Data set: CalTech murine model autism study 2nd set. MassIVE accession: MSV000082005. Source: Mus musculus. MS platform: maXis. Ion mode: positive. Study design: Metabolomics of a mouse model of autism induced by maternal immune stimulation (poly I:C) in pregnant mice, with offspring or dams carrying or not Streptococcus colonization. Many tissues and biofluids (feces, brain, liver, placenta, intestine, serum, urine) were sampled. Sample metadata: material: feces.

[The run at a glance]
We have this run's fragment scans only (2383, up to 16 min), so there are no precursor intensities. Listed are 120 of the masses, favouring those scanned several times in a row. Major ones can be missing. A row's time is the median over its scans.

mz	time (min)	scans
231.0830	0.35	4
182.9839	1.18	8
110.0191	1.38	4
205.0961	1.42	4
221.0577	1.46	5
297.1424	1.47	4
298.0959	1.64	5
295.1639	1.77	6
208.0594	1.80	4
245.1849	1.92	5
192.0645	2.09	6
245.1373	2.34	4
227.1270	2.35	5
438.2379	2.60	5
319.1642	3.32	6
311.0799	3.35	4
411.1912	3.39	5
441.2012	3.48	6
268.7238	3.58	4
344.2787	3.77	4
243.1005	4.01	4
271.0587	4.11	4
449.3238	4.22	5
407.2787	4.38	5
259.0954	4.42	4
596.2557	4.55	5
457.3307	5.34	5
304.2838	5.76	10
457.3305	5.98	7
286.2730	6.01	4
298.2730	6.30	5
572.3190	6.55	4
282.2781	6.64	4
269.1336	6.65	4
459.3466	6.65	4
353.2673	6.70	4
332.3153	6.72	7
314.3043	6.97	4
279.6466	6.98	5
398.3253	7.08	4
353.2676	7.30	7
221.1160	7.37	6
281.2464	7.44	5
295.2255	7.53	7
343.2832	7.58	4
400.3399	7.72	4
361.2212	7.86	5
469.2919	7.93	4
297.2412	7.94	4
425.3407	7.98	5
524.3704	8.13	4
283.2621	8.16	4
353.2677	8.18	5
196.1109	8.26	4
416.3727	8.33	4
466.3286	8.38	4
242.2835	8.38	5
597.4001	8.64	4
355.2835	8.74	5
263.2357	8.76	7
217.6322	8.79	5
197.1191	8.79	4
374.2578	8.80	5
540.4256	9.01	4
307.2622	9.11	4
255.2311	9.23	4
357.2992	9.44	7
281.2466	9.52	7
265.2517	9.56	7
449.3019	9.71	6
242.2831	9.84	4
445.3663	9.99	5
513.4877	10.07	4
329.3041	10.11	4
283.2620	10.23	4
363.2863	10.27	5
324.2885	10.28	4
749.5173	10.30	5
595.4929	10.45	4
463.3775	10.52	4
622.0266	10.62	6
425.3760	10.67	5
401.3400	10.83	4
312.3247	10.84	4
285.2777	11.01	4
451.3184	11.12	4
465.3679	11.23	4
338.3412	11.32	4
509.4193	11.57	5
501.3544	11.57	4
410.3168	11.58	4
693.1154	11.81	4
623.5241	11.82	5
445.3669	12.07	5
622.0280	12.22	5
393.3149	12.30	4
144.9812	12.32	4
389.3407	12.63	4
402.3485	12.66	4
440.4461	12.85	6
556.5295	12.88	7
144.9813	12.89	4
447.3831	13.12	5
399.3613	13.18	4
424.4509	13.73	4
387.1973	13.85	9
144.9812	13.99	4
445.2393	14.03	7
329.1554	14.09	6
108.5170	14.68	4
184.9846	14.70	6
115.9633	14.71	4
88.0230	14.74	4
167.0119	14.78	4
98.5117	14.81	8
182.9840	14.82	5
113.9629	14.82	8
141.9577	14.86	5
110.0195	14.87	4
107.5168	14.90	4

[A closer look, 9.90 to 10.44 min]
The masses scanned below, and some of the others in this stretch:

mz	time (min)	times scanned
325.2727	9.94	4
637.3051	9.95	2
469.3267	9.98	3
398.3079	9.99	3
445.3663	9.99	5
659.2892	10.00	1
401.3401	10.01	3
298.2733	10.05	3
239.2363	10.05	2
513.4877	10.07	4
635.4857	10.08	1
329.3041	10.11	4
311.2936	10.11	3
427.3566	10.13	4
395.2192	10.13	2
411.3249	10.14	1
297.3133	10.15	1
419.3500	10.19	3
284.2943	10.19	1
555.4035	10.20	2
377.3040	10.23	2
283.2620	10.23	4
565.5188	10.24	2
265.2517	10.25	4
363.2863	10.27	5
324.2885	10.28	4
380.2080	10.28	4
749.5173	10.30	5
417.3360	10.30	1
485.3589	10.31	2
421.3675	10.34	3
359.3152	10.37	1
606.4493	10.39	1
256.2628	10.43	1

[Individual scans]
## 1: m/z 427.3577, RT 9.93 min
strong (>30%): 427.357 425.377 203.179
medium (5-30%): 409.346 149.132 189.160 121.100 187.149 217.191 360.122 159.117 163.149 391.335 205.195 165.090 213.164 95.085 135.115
C29H47O2+; most likely C29H46O2 as [M+H]+. No structure assigned.

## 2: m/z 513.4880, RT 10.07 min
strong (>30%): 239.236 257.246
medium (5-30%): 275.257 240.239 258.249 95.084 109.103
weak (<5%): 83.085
The ion is C32H65O4+.
Annotated peaks:
  83.085: C6H11+
  95.084: C7H11+
  239.236: C16H31O+
  257.246: C16H33O2+
  275.257: C16H35O3+

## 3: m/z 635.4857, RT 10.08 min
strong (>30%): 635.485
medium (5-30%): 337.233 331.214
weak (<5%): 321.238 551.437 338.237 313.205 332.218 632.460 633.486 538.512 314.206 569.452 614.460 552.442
Best ion formula, uncertain: C36H68NaO7+.
Annotated peaks:
  321.238: C18H34NaO3+
  337.233: C18H34NaO4+
  635.485: C36H68NaO7+ (precursor)

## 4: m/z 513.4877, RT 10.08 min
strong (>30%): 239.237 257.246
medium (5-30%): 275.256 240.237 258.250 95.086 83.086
The ion is C32H65O4+. Class: Fatty Acyls.
Annotated peaks:
  83.086: C6H11+
  239.237: C16H31O+
  257.246: C16H33O2+
  275.256: C16H35O3+

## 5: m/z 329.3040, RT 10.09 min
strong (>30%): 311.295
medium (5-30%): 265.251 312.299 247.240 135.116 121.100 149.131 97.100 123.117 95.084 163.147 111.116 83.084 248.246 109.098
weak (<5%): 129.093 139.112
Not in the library, but it fragments like Methyl 12-hydroxyoctadecanoate (CCCCCCC(O)CCCCCCCCCCC(=O)OC) offset by +14.0157 = +CH2. 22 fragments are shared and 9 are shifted. So [M+H]+ of C20H40O3. Probably one more CH2 (methylated form or homolog); the site is not known. Treat the relationship as a lead only.
Annotated peaks:
  83.084: C6H11+
  95.084: C7H11+
  97.100: C7H13+
  111.116: C8H15+
  121.100: C9H13+
  123.117: C9H15+
  135.116: C10H15+
  139.112: C9H15O+
  149.131: C11H17+
  163.147: C12H19+
  247.240: C18H31+
  265.251: C18H33O+
  311.295: C20H39O2+

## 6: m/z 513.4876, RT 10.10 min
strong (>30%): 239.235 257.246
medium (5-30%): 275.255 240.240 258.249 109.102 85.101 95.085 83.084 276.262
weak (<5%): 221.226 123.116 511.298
The ion is C32H65O4+.
Annotated peaks:
  83.084: C6H11+
  85.101: C6H13+
  95.085: C7H11+
  123.116: C9H15+
  221.226: C16H29+
  239.235: C16H31O+
  257.246: C16H33O2+

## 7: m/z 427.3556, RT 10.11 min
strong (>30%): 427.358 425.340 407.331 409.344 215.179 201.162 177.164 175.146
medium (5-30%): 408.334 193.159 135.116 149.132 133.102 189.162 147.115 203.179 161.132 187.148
The ion is C29H47O2+.

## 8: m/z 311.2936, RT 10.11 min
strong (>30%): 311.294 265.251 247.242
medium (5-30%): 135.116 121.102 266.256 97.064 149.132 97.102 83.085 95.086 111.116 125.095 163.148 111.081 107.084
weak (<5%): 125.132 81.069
Elutes with scan 5, and the two masses fit one molecule, C20H40O3, as [M+H]+ there and [M+H-H2O]+ here. So this ion is probably C20H39O2+.
Annotated peaks:
  81.069: C6H9+
  83.085: C6H11+
  95.086: C7H11+
  97.064: C6H9O+
  107.084: C8H11+
  111.081: C7H11O+
  111.116: C8H15+
  125.095: C8H13O+
  125.132: C9H17+
  135.116: C10H15+
  149.132: C11H17+
  163.148: C12H19+
  247.242: C18H31+
  265.251: C18H33O+
  311.294: C20H39O2+ (precursor)

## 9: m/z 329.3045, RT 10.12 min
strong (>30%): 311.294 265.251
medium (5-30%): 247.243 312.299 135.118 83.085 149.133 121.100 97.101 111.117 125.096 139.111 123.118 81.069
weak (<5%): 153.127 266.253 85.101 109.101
C20H41O3+; most likely C20H40O3 as [M+H]+. No structure assigned. Class: Fatty Acyls.
Ranked candidates for C20H40O3 [M+H]+:
  ethyl 12-hydroxyoctadecanoate, CCCCCCC(O)CCCCCCCCCCC(=O)OCC (0.09)
  ethyl 10-hydroxyoctadecanoate, CCCCCCCCC(O)CCCCCCCCC(=O)OCC (0.07)
  ethyl 9-hydroxyoctadecanoate, CCCCCCCCCC(O)CCCCCCCC(=O)OCC (0.06)
  none of these (0.78)
Annotated peaks:
  81.069: C6H9+
  83.085: C6H11+
  85.101: C6H13+
  97.101: C7H13+
  109.101: C8H13+
  111.117: C8H15+
  121.100: C9H13+
  125.096: C8H13O+
  139.111: C9H15O+
  149.133: C11H17+
  153.127: C10H17O+
  265.251: C18H33O+
  311.294: C20H39O2+

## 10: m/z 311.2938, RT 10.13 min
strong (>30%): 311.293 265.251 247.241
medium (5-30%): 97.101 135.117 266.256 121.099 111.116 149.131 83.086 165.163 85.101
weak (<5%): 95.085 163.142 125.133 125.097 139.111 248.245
Comes out with scan 5, and together they fit one molecule, C20H40O3, as [M+H]+ there and [M+H-H2O]+ here. That would make the ion C20H39O2+.
Annotated peaks:
  83.086: C6H11+
  85.101: C6H13+
  95.085: C7H11+
  97.101: C7H13+
  111.116: C8H15+
  135.117: C10H15+
  139.111: C9H15O+
  149.131: C11H17+
  165.163: C12H21+
  247.241: C18H31+
  265.251: C18H33O+
  311.293: C20H39O2+ (precursor)

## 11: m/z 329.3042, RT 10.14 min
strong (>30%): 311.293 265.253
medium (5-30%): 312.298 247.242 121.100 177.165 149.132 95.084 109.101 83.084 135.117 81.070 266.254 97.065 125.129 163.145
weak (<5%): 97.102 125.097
The ion is C20H41O3+. This scan alone may not settle the call.
Ranked candidates for C20H40O3 [M+H]+:
  Glycol stearate, CCCCCCCCCCCCCCCCCC(=O)OCCO (0.22)
  omega-hydroxy-3,7,11,15-tetramethyl-hexadecanoate, CC(CO)CCCC(C)CCCC(C)CCCC(C)CC(=O)O (0.12)
  3-hydroxyeicosanoate, CCCCCCCCCCCCCCCCCC(O)CC(=O)O (0.05)
  ethyl 12-hydroxyoctadecanoate, CCCCCCC(O)CCCCCCCCCCC(=O)OCC (0.04)
  none of these (0.57)
Annotated peaks:
  81.070: C6H9+
  109.101: C8H13+
  121.100: C9H13+
  149.132: C11H17+
  247.242: C18H31+
  265.253: C18H33O+
  311.293: C20H39O2+

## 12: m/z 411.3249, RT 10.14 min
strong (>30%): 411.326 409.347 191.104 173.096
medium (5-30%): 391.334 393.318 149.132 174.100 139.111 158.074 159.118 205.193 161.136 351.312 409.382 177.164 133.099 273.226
Best ion formula, uncertain: C28H43O2+.

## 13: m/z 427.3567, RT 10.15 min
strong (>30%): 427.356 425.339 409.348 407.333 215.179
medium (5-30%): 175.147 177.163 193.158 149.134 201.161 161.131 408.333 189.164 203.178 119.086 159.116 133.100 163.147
C29H47O2+; most likely C29H46O2 as [M+H]+. No structure assigned.

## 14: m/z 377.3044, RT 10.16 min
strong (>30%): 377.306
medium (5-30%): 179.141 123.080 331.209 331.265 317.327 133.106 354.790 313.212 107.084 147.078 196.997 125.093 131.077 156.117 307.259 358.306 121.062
Small ions: 107.084 C8H11+. No formula scored well. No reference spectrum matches.

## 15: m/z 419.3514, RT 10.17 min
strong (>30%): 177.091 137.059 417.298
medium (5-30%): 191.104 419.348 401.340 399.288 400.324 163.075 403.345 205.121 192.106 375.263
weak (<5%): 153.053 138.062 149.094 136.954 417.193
C27H47O3+; most likely C27H46O3 as [M+H]+. No structure assigned. Class: Prenol lipids. This scan alone may not settle the call.
Ranked candidates for C27H46O3 [M+H]+:
  Cc1cc(O)cc2c1OC(C)(CCCC(C)CCCC(C)CCCC(C)CO)CC2 (0.44)
  none of these (0.56)
Annotated peaks:
  137.059: C8H9O2+
  153.053: C8H9O3+
  163.075: C10H11O2+
  177.091: C11H13O2+
  205.121: C13H17O2+
  401.340: C27H45O2+
  419.348: C27H47O3+ (precursor)

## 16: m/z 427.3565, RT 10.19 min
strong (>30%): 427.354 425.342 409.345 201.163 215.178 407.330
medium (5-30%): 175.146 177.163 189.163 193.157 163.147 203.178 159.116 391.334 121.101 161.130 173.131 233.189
C29H47O2+; most likely C29H46O2 as [M+H]+. No structure assigned.
Annotated peaks:
  121.101: C9H13+
  159.116: C12H15+
  163.147: C12H19+
  173.131: C13H17+
  177.163: C13H21+
  189.163: C14H21+
  193.157: C13H21O+
  201.163: C15H21+
  203.178: C15H23+
  215.178: C16H23+
  233.189: C16H25O+
  391.334: C29H43+
  409.345: C29H45O+
  427.354: C29H47O2+ (precursor)

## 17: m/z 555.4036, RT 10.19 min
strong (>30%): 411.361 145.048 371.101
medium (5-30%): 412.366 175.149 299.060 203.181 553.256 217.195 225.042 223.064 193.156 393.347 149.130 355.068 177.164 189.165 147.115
Best ion formula, uncertain: C35H55O5+. This scan alone may not settle the call.

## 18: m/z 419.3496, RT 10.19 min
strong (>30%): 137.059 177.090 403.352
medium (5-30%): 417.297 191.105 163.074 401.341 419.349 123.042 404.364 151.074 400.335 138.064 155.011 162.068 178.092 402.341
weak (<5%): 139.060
C27H47O3+; most likely C27H46O3 as [M+H]+. No structure assigned. Class: Prenol lipids. This scan alone may not settle the call.
Ranked candidates for C27H46O3 [M+H]+:
  Cc1cc(O)cc2c1OC(C)(CCCC(C)CCCC(C)CCCC(C)CO)CC2 (0.40)
  none of these (0.60)
Annotated peaks:
  137.059: C8H9O2+
  151.074: C9H11O2+
  163.074: C10H11O2+
  177.090: C11H13O2+
  191.105: C12H15O2+
  401.341: C27H45O2+
  419.349: C27H47O3+ (precursor)

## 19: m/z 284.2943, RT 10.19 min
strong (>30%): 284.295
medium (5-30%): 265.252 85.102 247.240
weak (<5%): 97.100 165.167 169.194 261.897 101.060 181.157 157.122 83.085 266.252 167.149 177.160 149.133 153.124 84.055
The ion is C18H38NO+.

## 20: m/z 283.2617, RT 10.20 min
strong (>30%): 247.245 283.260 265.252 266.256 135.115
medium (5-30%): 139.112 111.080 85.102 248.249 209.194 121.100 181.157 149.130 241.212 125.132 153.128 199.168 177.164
The ion is C18H35O2+. This scan alone may not settle the call.

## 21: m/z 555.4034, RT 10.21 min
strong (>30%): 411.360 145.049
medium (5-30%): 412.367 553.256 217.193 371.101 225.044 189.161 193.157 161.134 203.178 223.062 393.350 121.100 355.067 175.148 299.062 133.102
Best ion formula, uncertain: C35H55O5+.
Annotated peaks:
  121.100: C9H13+
  145.049: C6H9O4+
  175.148: C13H19+
  193.157: C13H21O+
  203.178: C15H23+
  217.193: C16H25+
  393.350: C29H45+
  411.360: C29H47O+
  412.367: C29H48O+•

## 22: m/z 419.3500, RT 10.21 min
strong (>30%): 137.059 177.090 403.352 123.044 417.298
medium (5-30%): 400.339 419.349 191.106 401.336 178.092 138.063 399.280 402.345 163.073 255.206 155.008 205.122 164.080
C27H47O3+; most likely C27H46O3 as [M+H]+. No structure assigned. Class: Prenol lipids. This scan alone may not settle the call.
Ranked candidates for C27H46O3 [M+H]+:
  Cc1cc(O)cc2c1OC(C)(CCCC(C)CCCC(C)CCCC(C)CO)CC2 (0.40)
  none of these (0.60)
Annotated peaks:
  123.044: C7H7O2+
  137.059: C8H9O2+
  177.090: C11H13O2+
  191.106: C12H15O2+
  205.122: C13H17O2+
  419.349: C27H47O3+ (precursor)

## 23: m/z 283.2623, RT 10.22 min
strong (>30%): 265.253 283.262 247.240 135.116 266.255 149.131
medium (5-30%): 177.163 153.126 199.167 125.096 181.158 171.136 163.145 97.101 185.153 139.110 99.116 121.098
The ion is C18H35O2+.
Annotated peaks:
  97.101: C7H13+
  99.116: C7H15+
  125.096: C8H13O+
  135.116: C10H15+
  139.110: C9H15O+
  149.131: C11H17+
  153.126: C10H17O+
  181.158: C12H21O+
  185.153: C11H21O2+
  199.167: C12H23O2+
  247.240: C18H31+
  265.253: C18H33O+
  283.262: C18H35O2+ (precursor)

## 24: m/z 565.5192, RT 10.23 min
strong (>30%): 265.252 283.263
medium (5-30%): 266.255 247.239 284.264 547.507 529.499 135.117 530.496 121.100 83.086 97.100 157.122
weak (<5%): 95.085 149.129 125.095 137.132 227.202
The ion is C36H69O4+. Class: Fatty Acyls.
Annotated peaks:
  83.086: C6H11+
  95.085: C7H11+
  97.100: C7H13+
  121.100: C9H13+
  125.095: C8H13O+
  135.117: C10H15+
  137.132: C10H17+
  157.122: C9H17O2+
  247.239: C18H31+
  265.252: C18H33O+
  283.263: C18H35O2+
  547.507: C36H67O3+

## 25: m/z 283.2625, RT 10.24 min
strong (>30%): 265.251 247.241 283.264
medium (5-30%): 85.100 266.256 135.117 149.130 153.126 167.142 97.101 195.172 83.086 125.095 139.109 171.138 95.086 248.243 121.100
Precursor loses H2O to 265.251, 2 H2O to 247.241. Ranked ion formulas (unconfirmed): C18H35O2+ 0.95. If right, neutral C18H34O2, [M+H]+. Under C18H35O2+: fragment formulas: 265.251 C18H33O+, 247.241 C18H31+, 195.172 C13H23O+, 171.138 C10H19O2+, 167.142 C11H19O+, 153.126 C10H17O+, 135.117 C10H15+, 125.095 C8H13O+, 121.100 C9H13+, 97.101 C7H13+, 95.086 C7H11+, 85.100 C6H13+, 83.086 C6H11+. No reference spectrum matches.

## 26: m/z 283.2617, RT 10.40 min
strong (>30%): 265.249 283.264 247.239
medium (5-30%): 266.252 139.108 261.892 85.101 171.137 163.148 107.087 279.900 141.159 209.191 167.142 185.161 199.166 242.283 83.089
The ion is C18H35O2+.

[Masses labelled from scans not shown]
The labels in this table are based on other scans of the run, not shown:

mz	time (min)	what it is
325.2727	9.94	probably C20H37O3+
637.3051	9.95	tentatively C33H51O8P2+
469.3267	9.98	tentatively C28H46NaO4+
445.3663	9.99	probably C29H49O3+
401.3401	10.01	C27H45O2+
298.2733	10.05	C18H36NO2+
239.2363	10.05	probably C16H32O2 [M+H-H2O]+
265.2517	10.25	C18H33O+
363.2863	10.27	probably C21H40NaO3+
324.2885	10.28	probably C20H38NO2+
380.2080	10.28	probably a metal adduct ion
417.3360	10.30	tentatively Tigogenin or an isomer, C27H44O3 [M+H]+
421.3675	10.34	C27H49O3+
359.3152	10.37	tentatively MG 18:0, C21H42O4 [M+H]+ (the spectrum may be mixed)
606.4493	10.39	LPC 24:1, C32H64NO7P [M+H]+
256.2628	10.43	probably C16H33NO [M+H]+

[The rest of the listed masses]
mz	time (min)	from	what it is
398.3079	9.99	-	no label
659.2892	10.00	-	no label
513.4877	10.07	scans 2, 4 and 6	C32H65O4+
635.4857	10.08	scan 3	tentatively C36H68NaO7+
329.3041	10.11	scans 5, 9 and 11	probably C20H40O3 [M+H]+
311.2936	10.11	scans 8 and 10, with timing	probably [M+H-H2O]+ of the molecule that gives 329.3041 (C20H40O3)
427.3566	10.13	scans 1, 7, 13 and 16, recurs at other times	probably C29H46O2 [M+H]+ (perhaps background, or a peak's tail)
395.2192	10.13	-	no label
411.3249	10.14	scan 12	tentatively C28H43O2+
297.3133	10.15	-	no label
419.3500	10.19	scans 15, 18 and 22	probably C27H46O3 [M+H]+
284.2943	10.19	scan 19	probably C18H38NO+
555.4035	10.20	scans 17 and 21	tentatively C35H55O5+
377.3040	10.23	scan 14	no label
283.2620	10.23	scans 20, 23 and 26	probably C18H35O2+
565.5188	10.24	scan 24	C36H69O4+
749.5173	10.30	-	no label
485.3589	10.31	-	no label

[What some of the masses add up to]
- At 10.11 min, 2 masses probably come from one molecule, C20H40O3: 329.3041 [M+H]+ and 311.2936 [M+H-H2O]+.